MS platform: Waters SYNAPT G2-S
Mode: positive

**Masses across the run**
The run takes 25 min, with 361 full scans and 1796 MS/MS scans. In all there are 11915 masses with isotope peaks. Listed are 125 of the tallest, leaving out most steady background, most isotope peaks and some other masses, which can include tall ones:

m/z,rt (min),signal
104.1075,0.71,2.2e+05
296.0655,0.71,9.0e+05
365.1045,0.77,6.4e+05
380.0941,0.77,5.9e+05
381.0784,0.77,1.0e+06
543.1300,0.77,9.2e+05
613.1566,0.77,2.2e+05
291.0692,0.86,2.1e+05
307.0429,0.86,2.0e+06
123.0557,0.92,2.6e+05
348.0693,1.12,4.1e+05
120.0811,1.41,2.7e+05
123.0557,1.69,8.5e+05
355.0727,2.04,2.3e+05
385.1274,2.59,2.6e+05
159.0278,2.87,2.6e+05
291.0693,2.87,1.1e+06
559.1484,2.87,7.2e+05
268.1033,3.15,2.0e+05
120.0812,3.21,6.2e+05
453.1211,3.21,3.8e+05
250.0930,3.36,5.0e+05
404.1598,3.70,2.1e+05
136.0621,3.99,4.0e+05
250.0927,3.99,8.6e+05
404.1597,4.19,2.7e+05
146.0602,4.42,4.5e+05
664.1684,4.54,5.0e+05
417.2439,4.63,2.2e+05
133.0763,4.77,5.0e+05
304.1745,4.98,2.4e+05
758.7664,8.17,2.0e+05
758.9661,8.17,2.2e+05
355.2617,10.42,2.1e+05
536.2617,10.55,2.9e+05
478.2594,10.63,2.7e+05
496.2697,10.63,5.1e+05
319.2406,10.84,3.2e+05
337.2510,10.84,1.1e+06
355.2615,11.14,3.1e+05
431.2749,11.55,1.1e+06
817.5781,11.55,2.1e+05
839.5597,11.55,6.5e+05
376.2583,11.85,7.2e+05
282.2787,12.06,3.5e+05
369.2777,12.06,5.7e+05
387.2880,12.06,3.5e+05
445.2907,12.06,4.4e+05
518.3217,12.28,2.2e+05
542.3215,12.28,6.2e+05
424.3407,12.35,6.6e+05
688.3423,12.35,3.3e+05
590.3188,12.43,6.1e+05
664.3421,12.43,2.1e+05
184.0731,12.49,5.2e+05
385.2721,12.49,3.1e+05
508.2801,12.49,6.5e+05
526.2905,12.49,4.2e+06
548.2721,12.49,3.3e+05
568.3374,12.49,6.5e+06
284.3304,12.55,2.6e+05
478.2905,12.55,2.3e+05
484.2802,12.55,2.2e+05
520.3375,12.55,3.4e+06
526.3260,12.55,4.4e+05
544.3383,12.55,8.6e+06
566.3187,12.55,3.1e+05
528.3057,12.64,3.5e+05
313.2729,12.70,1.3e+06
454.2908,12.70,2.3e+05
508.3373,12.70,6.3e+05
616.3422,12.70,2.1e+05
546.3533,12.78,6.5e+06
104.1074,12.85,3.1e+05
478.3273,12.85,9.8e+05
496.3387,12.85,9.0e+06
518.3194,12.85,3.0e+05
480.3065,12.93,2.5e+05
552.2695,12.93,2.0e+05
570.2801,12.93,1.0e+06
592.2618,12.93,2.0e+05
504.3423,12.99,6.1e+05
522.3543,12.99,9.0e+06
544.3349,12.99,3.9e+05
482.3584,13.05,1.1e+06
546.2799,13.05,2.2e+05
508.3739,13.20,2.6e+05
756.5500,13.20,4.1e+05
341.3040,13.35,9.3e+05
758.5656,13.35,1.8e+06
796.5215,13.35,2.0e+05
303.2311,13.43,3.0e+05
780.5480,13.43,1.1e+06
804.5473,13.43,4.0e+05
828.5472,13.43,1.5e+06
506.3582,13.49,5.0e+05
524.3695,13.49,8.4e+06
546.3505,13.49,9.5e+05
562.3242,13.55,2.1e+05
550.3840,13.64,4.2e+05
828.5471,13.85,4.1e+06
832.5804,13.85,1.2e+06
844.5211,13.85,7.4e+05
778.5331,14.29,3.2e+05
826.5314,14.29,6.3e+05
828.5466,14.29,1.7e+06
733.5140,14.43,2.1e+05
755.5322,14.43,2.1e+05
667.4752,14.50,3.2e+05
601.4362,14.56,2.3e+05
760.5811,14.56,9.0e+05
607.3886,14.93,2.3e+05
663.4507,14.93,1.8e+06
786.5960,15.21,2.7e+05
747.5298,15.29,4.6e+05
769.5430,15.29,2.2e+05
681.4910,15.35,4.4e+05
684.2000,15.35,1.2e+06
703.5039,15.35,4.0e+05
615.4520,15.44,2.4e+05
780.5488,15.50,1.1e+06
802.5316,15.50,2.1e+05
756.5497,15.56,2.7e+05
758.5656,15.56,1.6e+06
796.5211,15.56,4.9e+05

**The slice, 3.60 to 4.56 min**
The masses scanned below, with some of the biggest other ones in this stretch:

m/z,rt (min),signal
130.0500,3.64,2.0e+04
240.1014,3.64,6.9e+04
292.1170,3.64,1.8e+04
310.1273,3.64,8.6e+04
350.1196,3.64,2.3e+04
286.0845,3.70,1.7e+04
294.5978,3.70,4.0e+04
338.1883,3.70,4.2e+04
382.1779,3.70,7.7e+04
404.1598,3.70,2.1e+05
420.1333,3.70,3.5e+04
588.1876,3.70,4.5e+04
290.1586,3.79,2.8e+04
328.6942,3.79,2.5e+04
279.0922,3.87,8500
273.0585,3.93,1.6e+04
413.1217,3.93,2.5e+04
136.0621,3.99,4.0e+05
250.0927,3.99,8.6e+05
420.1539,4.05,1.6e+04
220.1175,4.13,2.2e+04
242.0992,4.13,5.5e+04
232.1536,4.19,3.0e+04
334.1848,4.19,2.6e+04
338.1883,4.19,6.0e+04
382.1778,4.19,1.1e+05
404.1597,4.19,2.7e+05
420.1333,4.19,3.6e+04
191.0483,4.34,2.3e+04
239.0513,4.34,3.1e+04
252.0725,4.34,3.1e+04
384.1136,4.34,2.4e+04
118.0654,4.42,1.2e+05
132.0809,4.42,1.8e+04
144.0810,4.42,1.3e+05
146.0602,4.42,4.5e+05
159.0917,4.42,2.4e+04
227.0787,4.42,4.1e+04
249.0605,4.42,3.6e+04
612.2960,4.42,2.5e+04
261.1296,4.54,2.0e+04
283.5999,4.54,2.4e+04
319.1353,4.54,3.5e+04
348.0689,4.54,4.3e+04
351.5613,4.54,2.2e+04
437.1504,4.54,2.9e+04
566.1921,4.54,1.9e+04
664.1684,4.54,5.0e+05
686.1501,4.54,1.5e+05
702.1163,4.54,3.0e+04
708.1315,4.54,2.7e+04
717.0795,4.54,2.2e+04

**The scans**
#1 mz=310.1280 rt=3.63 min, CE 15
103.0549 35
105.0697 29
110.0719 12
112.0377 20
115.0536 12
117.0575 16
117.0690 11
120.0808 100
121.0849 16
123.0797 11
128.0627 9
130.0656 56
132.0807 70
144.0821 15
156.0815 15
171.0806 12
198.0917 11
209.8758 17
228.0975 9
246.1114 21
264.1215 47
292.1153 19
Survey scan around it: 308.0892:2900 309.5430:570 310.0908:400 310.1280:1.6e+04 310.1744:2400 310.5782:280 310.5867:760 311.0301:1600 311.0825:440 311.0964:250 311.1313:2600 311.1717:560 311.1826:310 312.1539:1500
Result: Best ion formula, uncertain: C15H20NO6+. A better scan would help confirm this.
Peak formulas, by exact mass:
  103.0549 C8H7+
  105.0697 C8H9+
  115.0536 C9H7+ (C6H13NO6 lost)
  117.0575 C8H7N+•
  120.0808 C8H10N+ (C7H10O6 lost)
  130.0656 C9H8N+ (C6H12O6 lost)
  132.0807 C9H10N+ (C6H10O6 lost)
  144.0821 C10H10N+ (C5H10O6 lost)
  156.0815 C11H10N+ (C4H10O6 lost)
  171.0806 C12H11O+ (C3H9NO5 lost)
  198.0917 C13H12NO+

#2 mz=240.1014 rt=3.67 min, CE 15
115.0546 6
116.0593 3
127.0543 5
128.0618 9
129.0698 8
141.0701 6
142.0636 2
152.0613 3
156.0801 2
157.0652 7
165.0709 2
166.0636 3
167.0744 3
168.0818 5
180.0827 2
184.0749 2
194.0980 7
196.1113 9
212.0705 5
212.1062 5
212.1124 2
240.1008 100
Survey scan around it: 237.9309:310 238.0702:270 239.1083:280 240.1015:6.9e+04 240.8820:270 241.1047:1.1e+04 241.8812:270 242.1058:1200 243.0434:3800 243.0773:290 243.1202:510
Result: Mass differences fit C2H4 to 212.0705, CH2O2 to 194.0980, C2H4O2 to 180.0827, C2H5NO2 to 165.0709. Small ions: 168.0818 C12H10N+, 165.0709 C13H9+, 141.0701 C11H9+, 129.0698 C10H9+, 127.0543 C10H7+, 115.0546 C9H7+. No formula scored well. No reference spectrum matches.

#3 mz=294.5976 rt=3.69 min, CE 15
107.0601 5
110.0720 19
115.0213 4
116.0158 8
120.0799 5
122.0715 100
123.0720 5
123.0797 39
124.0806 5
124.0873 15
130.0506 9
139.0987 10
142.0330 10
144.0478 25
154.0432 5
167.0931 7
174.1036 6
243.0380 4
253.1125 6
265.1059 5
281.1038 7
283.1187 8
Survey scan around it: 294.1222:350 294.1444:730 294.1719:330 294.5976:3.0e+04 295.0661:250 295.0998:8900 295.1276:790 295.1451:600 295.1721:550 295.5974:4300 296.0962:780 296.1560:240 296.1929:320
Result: No formula scored well. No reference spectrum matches.

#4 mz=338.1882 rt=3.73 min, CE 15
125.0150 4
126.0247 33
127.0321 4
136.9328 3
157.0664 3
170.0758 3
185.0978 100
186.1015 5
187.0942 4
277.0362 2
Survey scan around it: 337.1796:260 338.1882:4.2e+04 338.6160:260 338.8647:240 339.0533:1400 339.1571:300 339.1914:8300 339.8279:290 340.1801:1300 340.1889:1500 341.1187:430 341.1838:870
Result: Ranked ion formulas (unconfirmed): C17H28N3O2S+ 0.40. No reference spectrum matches.

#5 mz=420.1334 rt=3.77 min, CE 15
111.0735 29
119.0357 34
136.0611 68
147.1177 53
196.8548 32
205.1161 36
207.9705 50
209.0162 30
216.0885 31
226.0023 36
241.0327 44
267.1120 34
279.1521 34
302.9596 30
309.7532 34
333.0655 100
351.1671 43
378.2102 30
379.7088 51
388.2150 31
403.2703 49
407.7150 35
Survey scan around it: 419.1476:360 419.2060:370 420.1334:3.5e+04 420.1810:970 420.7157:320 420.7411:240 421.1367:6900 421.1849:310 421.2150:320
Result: Small ions: 147.1177 C11H15+, 119.0357 C5H3N4+. No formula scored well. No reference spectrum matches.

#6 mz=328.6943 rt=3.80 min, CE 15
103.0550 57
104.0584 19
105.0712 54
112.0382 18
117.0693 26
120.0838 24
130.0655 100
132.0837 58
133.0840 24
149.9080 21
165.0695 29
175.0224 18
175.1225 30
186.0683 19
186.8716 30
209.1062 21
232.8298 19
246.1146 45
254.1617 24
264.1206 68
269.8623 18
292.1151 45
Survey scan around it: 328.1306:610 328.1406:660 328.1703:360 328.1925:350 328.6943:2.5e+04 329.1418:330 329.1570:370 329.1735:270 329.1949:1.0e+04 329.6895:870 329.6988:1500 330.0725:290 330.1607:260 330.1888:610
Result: Small ions: 103.0550 C8H7+. No formula scored well. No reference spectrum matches.

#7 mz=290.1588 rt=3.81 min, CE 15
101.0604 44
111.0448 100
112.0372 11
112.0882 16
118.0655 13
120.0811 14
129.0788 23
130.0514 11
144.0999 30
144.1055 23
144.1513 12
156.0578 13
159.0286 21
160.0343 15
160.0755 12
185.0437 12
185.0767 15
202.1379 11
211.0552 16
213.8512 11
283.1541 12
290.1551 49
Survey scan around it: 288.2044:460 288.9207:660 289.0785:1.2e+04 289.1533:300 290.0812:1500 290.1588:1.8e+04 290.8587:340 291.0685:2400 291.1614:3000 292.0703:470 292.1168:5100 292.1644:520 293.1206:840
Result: Probably CAR 6:1;O2, C13H23NO6, as [M+H]+. A better scan would help confirm this.
Peak formulas, by exact mass:
  101.0604 C5H9O2+ (C8H15NO4 lost)
  111.0448 C6H7O2+ (C7H17NO4 lost)
  118.0655 C8H8N+
  120.0811 C8H10N+
  156.0578 C11H8O+•
  159.0286 C6H7O5+ (C7H17NO lost)
  160.0755 C10H10NO+

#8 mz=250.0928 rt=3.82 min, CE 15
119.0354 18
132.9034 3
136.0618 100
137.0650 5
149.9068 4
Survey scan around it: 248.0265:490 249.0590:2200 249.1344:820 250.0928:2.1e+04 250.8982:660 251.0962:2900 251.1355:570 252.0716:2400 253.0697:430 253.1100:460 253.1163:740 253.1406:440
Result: Best ion formula, uncertain: C10H12N5O3+. Another ion of the same compound would help confirm this.
Peak formulas, by exact mass:
  119.0354 C5H3N4+ (C5H9NO3 lost)
  136.0618 C5H6N5+ (C5H6O3 lost)

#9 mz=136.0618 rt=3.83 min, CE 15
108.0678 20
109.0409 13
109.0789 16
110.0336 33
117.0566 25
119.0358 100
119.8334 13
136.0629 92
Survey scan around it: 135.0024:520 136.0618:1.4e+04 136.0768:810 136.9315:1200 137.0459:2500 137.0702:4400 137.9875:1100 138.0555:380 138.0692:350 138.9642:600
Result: Appears at about the same time as scan 8, which has this ion among its fragments, so it may be a piece broken off in the ion source. Without that clue: The ion is C5H6N5+. A better scan would help confirm this.

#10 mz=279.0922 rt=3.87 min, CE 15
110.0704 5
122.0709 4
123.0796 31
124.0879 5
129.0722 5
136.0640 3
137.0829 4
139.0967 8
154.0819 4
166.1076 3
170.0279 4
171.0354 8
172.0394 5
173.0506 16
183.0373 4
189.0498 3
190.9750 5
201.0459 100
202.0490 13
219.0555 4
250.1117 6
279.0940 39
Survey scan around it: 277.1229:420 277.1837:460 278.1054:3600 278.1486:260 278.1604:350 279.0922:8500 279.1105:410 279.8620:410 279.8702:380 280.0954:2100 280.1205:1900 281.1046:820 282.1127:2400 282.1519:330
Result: [M+H]+ of C18H15OP; best candidate, uncertain: Triphenylphosphine oxide, O=P(c1ccccc1)(c1ccccc1)c1ccccc1.
Structure candidates for C18H15OP [M+H]+, most likely first:
  Triphenylphosphine oxide, O=P(c1ccccc1)(c1ccccc1)c1ccccc1 58%
  not listed 42%
Peak formulas, by exact mass:
  201.0459 C12H10OP+ (C6H6 lost)
  279.0940 C18H16OP+ precursor

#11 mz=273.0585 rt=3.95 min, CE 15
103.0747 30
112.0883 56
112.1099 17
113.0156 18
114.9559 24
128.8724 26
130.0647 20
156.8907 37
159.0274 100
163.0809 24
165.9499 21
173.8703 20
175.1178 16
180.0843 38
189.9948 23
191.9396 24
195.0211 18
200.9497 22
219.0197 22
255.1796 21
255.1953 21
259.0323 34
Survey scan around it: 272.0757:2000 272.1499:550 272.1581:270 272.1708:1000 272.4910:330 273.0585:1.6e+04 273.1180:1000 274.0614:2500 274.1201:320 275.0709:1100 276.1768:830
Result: The ion is C10H10N4NaO4+. Another ion of the same compound would help confirm this. Much of the strong signal is not assigned to this ion.

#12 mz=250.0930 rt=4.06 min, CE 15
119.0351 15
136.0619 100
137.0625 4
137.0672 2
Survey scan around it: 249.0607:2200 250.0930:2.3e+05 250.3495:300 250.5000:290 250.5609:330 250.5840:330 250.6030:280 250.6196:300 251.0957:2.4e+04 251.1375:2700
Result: Best ion formula, uncertain: C10H12N5O3+. Another ion of the same compound would help confirm this.
Peak formulas, by exact mass:
  119.0351 C5H3N4+ (C5H9NO3 lost)
  136.0619 C5H6N5+ (C5H6O3 lost)

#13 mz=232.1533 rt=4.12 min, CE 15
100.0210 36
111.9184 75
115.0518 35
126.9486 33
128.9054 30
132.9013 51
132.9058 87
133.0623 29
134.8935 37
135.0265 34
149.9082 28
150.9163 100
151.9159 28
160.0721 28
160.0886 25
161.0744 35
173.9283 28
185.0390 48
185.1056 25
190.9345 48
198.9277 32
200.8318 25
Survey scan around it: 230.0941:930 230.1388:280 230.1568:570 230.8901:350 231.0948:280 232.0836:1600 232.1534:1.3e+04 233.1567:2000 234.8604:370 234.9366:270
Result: Best ion formula, uncertain: C11H22NO4+. Much of the strong signal is not assigned to this ion.

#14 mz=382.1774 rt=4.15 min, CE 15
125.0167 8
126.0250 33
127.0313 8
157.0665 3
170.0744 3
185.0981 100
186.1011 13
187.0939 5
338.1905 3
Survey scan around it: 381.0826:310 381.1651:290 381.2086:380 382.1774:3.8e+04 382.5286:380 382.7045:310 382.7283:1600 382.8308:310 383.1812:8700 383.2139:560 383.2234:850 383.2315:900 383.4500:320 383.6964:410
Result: Ranked ion formulas (unconfirmed): C18H28N3O4S+ 0.55. Top candidate: [M+H]+ of C18H27N3O4S. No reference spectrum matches.

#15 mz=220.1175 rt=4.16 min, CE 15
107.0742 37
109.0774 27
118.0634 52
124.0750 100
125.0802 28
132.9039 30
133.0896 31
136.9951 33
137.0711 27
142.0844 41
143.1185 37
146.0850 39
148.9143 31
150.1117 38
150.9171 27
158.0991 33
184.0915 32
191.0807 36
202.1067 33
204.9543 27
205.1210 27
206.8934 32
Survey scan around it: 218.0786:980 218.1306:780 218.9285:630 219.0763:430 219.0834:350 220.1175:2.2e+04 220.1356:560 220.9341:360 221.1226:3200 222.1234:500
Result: Best ion formula, uncertain: C9H18NO5+. A better scan would help confirm this. Much of the strong signal is not assigned to this ion.

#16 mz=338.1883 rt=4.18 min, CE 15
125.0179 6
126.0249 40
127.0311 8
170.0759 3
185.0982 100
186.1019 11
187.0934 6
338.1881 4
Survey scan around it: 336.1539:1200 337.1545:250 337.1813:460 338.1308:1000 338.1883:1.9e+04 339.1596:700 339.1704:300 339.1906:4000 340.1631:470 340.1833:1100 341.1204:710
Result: Ranked ion formulas (unconfirmed): C17H28N3O2S+ 0.25. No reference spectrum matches.

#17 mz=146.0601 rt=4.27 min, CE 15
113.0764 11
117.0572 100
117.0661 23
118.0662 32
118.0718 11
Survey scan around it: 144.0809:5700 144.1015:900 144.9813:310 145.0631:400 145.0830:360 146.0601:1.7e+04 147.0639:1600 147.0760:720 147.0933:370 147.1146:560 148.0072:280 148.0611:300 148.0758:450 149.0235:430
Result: The ion is C9H8NO+. A better scan would help confirm this.
Peak formulas, by exact mass:
  117.0572 C8H7N+•
  118.0662 C8H8N+ (CO lost)

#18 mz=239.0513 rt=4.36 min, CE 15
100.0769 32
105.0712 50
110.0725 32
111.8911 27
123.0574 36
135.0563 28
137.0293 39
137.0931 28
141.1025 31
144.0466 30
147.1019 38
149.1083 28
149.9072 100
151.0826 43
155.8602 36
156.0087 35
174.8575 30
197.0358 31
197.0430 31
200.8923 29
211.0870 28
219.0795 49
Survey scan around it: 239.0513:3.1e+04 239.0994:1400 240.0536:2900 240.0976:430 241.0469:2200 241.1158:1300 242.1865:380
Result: Mass differences fit C2H2O to 197.0430. No formula scored well. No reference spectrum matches.

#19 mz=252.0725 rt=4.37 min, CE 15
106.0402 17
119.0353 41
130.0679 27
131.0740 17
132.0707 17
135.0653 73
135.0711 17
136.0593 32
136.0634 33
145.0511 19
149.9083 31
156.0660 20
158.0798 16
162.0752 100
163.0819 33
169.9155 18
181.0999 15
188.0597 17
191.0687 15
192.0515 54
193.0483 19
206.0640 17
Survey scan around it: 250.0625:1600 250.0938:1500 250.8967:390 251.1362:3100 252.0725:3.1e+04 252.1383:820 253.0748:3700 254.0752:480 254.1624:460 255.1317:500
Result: The ion is C9H10N5O4+. Possibly formed in the source.

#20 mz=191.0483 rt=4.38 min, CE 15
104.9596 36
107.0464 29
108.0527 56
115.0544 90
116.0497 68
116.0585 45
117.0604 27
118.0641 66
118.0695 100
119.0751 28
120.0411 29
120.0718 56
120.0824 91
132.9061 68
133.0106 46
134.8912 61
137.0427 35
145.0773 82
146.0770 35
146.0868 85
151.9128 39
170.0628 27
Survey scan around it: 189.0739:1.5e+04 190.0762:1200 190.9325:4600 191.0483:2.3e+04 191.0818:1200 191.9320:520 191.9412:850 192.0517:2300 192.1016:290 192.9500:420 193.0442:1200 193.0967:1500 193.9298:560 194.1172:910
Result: Small ions: 116.0497 C8H6N+, 115.0544 C9H7+. No formula scored well. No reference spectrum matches.

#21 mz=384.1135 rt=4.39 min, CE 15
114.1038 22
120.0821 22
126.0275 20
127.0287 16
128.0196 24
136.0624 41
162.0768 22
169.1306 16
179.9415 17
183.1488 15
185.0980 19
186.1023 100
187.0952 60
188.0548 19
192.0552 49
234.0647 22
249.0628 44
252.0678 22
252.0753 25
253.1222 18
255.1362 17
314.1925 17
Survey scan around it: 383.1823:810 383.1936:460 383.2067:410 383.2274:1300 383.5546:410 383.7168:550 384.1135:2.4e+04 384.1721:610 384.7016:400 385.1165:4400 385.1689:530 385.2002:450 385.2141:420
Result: Likely S-N6-succinyladenosine, O=C(O)CC(Nc1ncnc2c1ncn2C1OC(CO)C(O)C1O)C(=O)O (C14H17N5O8, [M+H]+). A better scan would help confirm this.
Structure candidates for C14H17N5O8 [M+H]+, most likely first:
  S-N6-succinyladenosine, O=C(O)CC(Nc1ncnc2c1ncn2C1OC(CO)C(O)C1O)C(=O)O 87%
  not listed 13%
Peak formulas, by exact mass:
  128.0196 CH6NO6+
  136.0624 C5H6N5+ protonated adenine
  162.0768 C6H12NO4+
  186.1023 C11H12N3+ (C3H6N2O8 lost)
  188.0548 C7H10NO5+ (C7H8N4O3 lost)
  234.0647 C11H10N2O4+•
  249.0628 C10H9N4O4+ (C4H9NO4 lost)
  252.0753 C11H12N2O5+•

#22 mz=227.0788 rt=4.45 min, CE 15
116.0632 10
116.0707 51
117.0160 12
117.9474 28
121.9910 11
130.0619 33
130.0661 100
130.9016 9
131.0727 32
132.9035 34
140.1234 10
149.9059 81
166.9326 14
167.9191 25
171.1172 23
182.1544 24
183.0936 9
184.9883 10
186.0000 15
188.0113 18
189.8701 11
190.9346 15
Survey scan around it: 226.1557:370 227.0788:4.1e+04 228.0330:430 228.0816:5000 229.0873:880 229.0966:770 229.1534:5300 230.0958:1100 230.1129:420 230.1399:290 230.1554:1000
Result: Small ions: 130.0661 C9H8N+, 116.0707 C5H10NO2+. Commonly read as 130.0661 (indole methylene), though other structures fit. No formula scored well. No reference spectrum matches.

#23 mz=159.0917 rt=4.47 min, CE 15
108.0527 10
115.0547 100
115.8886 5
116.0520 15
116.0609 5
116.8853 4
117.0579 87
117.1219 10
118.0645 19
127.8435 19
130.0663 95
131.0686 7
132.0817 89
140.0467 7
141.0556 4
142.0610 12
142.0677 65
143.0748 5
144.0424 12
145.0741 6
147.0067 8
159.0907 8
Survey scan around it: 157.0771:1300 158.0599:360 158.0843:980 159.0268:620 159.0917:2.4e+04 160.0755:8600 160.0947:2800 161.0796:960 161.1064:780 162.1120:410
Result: Ion C10H11N2+, likely [M+H]+ of C10H10N2; structure open. A better scan would help confirm this.
Peak formulas, by exact mass:
  115.0547 C9H7+ (CH4N2 lost)
  117.0579 C8H7N+•
  118.0645 C8H8N+ (C2H3N lost)
  130.0663 C9H8N+ (CH3N lost)
  132.0817 C9H10N+ (HCN lost)
  159.0907 C10H11N2+ precursor

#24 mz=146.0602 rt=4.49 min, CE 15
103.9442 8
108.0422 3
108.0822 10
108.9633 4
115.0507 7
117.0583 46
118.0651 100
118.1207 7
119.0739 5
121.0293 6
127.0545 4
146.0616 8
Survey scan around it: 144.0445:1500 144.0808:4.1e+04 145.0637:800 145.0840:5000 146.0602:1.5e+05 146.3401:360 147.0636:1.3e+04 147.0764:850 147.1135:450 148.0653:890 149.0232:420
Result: Best ion formula, uncertain: C9H8NO+.
Peak formulas, by exact mass:
  117.0583 C8H7N+•
  118.0651 C8H8N+ (CO lost)
  146.0616 C9H8NO+ precursor

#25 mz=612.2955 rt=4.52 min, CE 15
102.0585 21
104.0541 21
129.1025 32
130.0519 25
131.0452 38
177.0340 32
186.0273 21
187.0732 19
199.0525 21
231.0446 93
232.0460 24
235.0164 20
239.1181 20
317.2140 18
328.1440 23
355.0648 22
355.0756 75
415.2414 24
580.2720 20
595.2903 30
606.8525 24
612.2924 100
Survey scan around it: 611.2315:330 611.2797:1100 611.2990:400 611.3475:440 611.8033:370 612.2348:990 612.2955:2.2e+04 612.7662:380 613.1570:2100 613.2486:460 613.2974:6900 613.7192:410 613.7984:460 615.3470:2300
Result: Mass differences fit CH4O to 580.2720. Small ions: 129.1025 C6H13N2O+. No formula scored well. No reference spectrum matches.

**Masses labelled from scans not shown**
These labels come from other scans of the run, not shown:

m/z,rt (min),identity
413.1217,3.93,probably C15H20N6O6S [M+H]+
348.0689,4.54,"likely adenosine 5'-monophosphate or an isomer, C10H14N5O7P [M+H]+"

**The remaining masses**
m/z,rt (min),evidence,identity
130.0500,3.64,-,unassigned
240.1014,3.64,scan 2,unassigned
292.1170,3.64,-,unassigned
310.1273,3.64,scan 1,tentatively C15H20NO6+
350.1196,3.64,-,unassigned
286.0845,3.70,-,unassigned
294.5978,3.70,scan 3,unassigned
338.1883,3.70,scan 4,unassigned
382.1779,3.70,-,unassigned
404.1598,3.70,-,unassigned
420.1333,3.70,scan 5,unassigned
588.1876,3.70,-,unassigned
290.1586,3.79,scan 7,"likely CAR 6:1;O2, C13H23NO6 [M+H]+"
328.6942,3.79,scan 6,unassigned
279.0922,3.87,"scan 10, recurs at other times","tentatively Triphenylphosphine oxide, C18H15OP [M+H]+, usually a lab contaminant (perhaps background, or a peak's tail)"
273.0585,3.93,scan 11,probably C10H10N4NaO4+ (the spectrum may be mixed)
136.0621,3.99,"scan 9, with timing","C5H6N5+, probably an in-source fragment of the molecule that gives 250.0927 (tentatively C10H12N5O3+)"
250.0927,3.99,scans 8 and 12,tentatively C10H12N5O3+
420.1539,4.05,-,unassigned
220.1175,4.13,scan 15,tentatively C9H18NO5+ (the spectrum may be mixed)
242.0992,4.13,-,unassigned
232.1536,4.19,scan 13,tentatively C11H22NO4+ (the spectrum may be mixed)
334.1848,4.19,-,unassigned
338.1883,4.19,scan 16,unassigned
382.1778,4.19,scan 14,unassigned
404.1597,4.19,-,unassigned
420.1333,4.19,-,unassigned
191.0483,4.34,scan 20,unassigned
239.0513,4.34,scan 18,unassigned
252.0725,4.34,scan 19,probably C9H10N5O4+
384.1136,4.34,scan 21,"likely S-N6-succinyladenosine, C14H17N5O8 [M+H]+"
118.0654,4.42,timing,probably an in-source fragment of the molecule that gives 146.0602 (C9H8NO+)
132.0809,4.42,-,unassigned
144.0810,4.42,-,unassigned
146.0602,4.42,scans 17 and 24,probably C9H8NO+
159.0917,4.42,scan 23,probably C10H10N2 [M+H]+
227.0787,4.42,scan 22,unassigned
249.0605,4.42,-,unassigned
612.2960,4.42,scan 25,unassigned
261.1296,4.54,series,"probably a PEG-type polymer or detergent, one of a series 44.026 Da apart in neutral mass"
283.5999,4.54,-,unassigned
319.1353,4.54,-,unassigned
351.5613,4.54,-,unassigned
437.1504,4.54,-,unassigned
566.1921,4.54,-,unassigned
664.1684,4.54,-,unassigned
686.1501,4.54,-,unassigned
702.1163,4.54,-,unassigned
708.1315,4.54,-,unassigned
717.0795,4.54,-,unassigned